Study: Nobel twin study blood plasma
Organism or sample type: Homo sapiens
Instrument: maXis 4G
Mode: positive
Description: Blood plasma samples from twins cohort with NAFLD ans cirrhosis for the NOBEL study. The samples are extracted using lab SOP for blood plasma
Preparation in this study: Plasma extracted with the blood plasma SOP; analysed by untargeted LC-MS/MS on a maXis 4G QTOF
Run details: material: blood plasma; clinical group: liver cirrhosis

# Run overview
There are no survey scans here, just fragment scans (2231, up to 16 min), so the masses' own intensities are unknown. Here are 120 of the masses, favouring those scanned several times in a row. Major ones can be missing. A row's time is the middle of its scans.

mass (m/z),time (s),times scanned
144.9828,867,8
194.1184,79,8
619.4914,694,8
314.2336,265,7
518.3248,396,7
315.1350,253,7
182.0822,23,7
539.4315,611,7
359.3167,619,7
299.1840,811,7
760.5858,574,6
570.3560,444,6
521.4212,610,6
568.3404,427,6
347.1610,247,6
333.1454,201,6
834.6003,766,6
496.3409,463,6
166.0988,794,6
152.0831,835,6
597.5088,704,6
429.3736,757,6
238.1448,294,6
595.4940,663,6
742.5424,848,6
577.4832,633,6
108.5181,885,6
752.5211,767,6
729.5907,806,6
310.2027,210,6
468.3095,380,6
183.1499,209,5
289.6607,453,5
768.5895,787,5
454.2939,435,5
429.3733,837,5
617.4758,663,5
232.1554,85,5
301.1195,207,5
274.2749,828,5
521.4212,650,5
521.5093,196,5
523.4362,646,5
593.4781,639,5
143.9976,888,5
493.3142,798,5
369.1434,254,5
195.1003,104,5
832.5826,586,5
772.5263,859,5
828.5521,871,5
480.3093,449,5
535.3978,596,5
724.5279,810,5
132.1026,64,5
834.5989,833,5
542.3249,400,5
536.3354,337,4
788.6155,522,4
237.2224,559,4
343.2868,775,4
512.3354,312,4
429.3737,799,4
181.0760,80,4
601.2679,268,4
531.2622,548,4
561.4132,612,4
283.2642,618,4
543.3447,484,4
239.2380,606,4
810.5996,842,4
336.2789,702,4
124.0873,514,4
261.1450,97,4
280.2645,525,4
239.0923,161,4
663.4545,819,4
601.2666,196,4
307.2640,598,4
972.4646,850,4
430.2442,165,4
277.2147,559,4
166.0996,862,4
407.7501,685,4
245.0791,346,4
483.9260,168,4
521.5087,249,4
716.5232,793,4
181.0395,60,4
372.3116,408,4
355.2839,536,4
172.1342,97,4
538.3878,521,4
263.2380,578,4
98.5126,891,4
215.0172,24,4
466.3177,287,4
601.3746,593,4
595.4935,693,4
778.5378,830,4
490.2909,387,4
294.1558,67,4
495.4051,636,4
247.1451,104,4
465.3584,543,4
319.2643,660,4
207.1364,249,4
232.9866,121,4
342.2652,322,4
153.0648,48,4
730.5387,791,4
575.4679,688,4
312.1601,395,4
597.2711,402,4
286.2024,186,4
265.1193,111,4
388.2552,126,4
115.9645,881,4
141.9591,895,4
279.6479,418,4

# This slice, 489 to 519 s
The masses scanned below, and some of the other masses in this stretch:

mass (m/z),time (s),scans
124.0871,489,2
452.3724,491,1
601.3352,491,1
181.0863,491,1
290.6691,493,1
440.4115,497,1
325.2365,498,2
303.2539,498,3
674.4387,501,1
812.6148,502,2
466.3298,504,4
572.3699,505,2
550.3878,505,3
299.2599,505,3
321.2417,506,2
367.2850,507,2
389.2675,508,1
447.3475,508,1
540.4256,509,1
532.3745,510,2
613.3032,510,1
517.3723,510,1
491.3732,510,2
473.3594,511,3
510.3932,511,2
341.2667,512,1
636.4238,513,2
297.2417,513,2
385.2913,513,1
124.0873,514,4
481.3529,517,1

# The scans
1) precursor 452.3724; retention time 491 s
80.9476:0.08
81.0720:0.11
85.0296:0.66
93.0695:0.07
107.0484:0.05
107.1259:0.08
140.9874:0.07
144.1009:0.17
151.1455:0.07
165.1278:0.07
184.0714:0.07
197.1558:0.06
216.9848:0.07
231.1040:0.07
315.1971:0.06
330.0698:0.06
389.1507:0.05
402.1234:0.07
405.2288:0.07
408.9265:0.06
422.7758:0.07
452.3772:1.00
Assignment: Ion formula probably C27H50NO4+. This scan alone may not settle the call.

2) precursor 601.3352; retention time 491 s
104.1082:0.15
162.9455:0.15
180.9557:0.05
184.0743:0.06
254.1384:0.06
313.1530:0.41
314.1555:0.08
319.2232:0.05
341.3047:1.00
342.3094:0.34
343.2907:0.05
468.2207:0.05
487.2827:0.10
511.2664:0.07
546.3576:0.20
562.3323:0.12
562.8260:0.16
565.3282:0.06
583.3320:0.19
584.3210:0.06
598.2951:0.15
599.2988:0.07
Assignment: Ion formula probably C27H54O12P+. This scan alone may not settle the call.

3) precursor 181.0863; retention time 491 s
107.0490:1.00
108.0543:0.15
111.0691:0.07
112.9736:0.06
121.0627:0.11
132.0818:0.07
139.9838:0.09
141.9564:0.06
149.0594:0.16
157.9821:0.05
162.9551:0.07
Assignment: Ion formula probably C10H13O3+. This scan alone may not settle the call. Estimated probability 0.71.
Annotated peaks:
  107.0490 C7H7O+
  149.0594 C9H9O2+

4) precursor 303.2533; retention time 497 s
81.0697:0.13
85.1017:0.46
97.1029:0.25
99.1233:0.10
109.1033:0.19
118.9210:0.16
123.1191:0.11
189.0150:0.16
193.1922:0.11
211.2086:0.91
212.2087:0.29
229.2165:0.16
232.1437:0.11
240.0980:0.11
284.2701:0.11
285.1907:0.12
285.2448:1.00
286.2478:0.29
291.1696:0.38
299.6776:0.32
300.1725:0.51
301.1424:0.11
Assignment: A weak lead: MG 14:0, C17H34O4, [M+H]+. Some main peaks are unassigned, so the spectrum may be mixed.

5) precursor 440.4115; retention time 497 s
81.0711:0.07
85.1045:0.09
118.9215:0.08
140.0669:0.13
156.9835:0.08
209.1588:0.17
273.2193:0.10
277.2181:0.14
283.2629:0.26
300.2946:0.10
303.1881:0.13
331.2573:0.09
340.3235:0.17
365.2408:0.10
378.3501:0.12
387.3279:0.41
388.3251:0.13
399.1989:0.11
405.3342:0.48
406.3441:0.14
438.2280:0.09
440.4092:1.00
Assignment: Ion formula probably C27H54NO3+. This scan alone may not settle the call. Some main peaks are unassigned, so the spectrum may be mixed.

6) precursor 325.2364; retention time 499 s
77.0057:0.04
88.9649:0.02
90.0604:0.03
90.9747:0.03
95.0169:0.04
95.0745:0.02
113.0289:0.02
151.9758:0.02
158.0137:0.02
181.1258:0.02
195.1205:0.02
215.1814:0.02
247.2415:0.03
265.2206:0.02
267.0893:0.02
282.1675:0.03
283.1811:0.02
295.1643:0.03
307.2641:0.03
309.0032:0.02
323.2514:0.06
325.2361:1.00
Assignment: Comes out with scan 4, and together they fit one molecule, C17H34O4, as [M+H]+ there and [M+Na]+ here. Going by this scan only: Ion formula probably C19H33O4+. This scan alone may not settle the call.

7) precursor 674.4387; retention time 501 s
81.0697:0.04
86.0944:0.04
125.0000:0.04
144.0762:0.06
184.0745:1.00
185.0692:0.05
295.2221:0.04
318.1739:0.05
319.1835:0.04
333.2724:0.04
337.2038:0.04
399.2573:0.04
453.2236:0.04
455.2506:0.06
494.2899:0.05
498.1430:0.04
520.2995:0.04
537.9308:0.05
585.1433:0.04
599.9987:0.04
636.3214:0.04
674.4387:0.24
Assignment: Ion formula probably C35H65NO9P+. Estimated probability 0.60.
Annotated peaks:
  125.0000 C2H6O4P+
  184.0745 C5H15NO4P+
  494.2899 C23H45NO8P+
  674.4387 C35H65NO9P+ precursor

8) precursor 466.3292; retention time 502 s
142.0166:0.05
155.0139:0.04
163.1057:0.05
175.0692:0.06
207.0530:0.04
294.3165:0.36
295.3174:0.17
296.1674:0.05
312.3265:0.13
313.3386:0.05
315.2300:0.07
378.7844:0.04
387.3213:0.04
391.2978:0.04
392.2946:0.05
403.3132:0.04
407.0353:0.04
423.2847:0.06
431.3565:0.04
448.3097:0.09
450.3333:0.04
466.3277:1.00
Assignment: Ion formula probably C23H49NO6P+.

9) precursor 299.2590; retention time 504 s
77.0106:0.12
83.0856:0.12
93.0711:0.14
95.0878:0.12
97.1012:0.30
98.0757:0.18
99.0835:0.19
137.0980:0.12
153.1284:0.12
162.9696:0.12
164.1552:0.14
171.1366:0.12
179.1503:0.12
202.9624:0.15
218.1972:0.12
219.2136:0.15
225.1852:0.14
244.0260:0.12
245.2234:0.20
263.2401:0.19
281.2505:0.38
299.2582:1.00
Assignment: The ion is C18H35O3+.

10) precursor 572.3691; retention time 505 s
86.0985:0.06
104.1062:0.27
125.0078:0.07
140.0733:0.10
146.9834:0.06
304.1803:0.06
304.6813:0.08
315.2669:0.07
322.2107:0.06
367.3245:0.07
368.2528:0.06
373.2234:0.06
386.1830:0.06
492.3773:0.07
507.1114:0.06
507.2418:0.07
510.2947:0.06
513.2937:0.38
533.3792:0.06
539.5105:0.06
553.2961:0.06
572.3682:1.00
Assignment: Probably LPC 20:1, C28H56NO7P, as [M+Na]+.

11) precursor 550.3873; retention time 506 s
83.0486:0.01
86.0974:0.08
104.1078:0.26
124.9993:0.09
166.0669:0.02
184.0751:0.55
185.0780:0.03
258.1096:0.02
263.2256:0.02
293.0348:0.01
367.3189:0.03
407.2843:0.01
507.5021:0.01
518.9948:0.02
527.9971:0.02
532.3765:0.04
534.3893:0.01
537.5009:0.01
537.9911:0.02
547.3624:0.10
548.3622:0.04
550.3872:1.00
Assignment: Elutes with scan 10, and the two masses fit one molecule, C28H56NO7P, as [M+Na]+ there and [M+H]+ here. Level 3: LPC 20:1 | C28H56NO7P | [M+H]+.
Annotated peaks:
  86.0974 C5H12N+
  104.1078 C5H14NO+
  124.9993 C2H6O4P+
  184.0751 C5H15NO4P+
  258.1096 C8H21NO6P+
  532.3765 C28H55NO6P+
  550.3872 C28H57NO7P+ precursor

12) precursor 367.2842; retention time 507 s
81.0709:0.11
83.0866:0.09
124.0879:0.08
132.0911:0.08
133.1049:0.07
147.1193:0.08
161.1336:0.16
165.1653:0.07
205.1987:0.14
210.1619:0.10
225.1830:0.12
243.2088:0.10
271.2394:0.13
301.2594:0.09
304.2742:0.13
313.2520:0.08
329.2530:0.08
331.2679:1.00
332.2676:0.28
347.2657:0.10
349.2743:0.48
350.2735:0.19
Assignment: The ion is C22H39O4+.

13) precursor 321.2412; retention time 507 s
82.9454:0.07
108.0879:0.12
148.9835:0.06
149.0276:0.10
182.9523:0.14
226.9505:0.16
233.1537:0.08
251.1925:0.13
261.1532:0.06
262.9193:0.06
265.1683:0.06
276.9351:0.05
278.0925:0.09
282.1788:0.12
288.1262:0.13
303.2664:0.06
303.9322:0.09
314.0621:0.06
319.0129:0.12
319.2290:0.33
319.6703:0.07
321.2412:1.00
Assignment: Ion formula probably C20H33O3+. This scan alone may not settle the call.

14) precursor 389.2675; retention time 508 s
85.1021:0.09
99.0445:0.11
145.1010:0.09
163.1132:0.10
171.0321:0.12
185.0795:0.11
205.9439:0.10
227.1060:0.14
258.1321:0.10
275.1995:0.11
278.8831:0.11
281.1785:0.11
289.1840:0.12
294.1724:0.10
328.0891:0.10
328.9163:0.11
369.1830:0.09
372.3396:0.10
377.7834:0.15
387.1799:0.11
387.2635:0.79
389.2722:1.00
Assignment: By mass alone: 163.1132 C11H15O+, 85.1021 C6H13+.

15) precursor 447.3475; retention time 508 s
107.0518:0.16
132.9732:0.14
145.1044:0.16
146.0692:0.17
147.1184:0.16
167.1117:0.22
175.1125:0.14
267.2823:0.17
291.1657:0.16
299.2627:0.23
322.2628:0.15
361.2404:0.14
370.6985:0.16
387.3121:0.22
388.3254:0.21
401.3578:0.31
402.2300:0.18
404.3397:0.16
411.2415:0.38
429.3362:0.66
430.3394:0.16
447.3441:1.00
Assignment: Losses from the precursor: H2O to 429.3362, C6H12O6 to 267.2823. By mass alone: 147.1184 C11H15+.

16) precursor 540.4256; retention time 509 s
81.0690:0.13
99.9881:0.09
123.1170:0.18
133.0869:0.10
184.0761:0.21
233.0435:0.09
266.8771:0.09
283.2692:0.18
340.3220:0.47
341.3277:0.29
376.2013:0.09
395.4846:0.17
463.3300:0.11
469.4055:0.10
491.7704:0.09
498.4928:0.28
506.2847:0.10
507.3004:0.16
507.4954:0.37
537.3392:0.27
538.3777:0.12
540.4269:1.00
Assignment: By mass alone: 133.0869 C6H13O3+, 123.1170 C9H15+.

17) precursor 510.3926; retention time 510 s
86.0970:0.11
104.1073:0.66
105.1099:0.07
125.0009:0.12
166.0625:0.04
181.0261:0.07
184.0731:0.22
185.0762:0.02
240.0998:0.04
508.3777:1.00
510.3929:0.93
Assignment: The ion is C26H57NO6P+. Estimated probability 1.00. Class: Glycerophospholipids.
Annotated peaks:
  86.0970 C5H12N+
  104.1073 C5H14NO+
  125.0009 C2H6O4P+
  181.0261 C5H10O5P+
  184.0731 C5H15NO4P+
  510.3929 C26H57NO6P+ precursor

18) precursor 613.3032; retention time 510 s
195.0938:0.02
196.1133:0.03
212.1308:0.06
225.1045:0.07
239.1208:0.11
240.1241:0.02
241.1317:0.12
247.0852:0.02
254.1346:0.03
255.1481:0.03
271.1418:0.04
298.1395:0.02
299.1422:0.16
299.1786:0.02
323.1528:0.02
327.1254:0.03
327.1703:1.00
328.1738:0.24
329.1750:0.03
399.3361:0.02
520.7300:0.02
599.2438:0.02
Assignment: Ion formula probably C35H41N4O6+. Estimated probability 0.83. Class: Tetrapyrroles and derivatives.
Annotated peaks:
  225.1045 C14H13N2O+
  327.1703 C19H23N2O3+

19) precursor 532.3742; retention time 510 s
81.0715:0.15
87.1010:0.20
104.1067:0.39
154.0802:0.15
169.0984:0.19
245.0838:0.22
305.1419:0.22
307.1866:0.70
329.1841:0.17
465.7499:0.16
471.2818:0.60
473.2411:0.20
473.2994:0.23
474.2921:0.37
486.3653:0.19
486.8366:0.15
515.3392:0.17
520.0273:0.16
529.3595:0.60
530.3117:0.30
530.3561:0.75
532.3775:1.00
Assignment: Ion formula probably C26H56NNaO6P+.

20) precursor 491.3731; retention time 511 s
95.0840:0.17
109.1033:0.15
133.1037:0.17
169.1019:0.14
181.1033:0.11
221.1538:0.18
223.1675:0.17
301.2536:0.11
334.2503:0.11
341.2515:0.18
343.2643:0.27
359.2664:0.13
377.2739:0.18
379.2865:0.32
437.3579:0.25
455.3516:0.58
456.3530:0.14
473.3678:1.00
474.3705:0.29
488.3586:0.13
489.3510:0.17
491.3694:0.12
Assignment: The ion is C30H51O5+.

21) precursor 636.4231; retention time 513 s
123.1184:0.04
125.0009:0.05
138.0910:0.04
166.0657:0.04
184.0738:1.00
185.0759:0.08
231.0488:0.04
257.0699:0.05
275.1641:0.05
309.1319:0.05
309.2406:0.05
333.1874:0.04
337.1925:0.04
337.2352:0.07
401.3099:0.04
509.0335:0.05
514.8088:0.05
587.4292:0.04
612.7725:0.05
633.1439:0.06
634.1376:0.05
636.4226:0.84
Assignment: Ion formula probably C32H63NO9P+. Estimated probability 0.55. Class: Glycerophospholipids.
Annotated peaks:
  125.0009 C2H6O4P+
  166.0657 C12H8N+
  184.0738 C5H15NO4P+
  275.1641 C17H23O3+
  333.1874 C23H25O2+
  337.1925 C19H30O3P+
  636.4226 C32H63NO9P+ precursor

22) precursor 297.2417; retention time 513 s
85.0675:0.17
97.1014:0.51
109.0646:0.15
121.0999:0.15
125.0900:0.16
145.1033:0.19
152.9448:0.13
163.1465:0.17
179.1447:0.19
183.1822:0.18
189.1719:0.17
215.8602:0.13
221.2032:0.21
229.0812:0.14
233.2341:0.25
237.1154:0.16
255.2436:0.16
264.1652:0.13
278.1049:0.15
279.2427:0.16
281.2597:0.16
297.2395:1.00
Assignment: By mass alone: 97.1014 C7H13+.

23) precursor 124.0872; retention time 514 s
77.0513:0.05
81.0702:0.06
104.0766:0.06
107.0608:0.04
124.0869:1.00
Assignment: C6H10N3+; most likely C6H9N3 as [M+H]+. No structure assigned.

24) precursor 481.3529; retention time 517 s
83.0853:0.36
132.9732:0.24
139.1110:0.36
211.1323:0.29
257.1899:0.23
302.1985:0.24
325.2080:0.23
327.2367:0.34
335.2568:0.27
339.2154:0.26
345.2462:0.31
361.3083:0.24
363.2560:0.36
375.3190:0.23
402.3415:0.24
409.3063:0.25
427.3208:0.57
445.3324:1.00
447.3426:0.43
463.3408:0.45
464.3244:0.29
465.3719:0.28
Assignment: Losses from the precursor: H2O to 463.3408, 2 H2O to 445.3324, 3 H2O to 427.3208. By mass alone: 83.0853 C6H11+.

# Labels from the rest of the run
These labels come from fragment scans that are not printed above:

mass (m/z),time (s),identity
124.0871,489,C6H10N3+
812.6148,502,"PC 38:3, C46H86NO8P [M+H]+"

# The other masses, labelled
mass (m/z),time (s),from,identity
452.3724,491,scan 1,tentatively C27H50NO4+
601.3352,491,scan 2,tentatively C27H54O12P+
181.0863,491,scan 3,tentatively C10H13O3+
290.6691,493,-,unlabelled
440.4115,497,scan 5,tentatively C27H54NO3+ (the spectrum may be mixed)
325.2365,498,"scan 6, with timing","tentatively C19H33O4+, though it may just be [M+Na]+ of the molecule that gives 303.2539 (tentatively MG 14:0)"
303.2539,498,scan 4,"tentatively MG 14:0, C17H34O4 [M+H]+ (the spectrum may be mixed)"
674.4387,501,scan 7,tentatively C35H65NO9P+
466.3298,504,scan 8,tentatively C23H49NO6P+
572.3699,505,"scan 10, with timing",probably [M+Na]+ of the molecule that gives 550.3878 (LPC 20:1)
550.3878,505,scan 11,"LPC 20:1, C28H56NO7P [M+H]+"
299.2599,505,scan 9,probably C18H35O3+
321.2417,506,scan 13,tentatively C20H33O3+
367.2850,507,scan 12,probably C22H39O4+
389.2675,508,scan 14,unlabelled
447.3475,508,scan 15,unlabelled
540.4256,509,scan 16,unlabelled
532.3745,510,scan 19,tentatively C26H56NNaO6P+
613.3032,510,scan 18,tentatively C35H41N4O6+
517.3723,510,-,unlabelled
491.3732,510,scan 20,probably C30H51O5+
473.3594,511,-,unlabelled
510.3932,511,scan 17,C26H57NO6P+
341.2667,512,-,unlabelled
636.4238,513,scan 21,tentatively C32H63NO9P+
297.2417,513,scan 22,unlabelled
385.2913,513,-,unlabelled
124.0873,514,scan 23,probably C6H9N3 [M+H]+
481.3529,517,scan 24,unlabelled

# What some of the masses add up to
- At 505 s, 2 masses probably come from one molecule, LPC 20:1 (C28H56NO7P): 550.3878 [M+H]+ and 572.3699 [M+Na]+.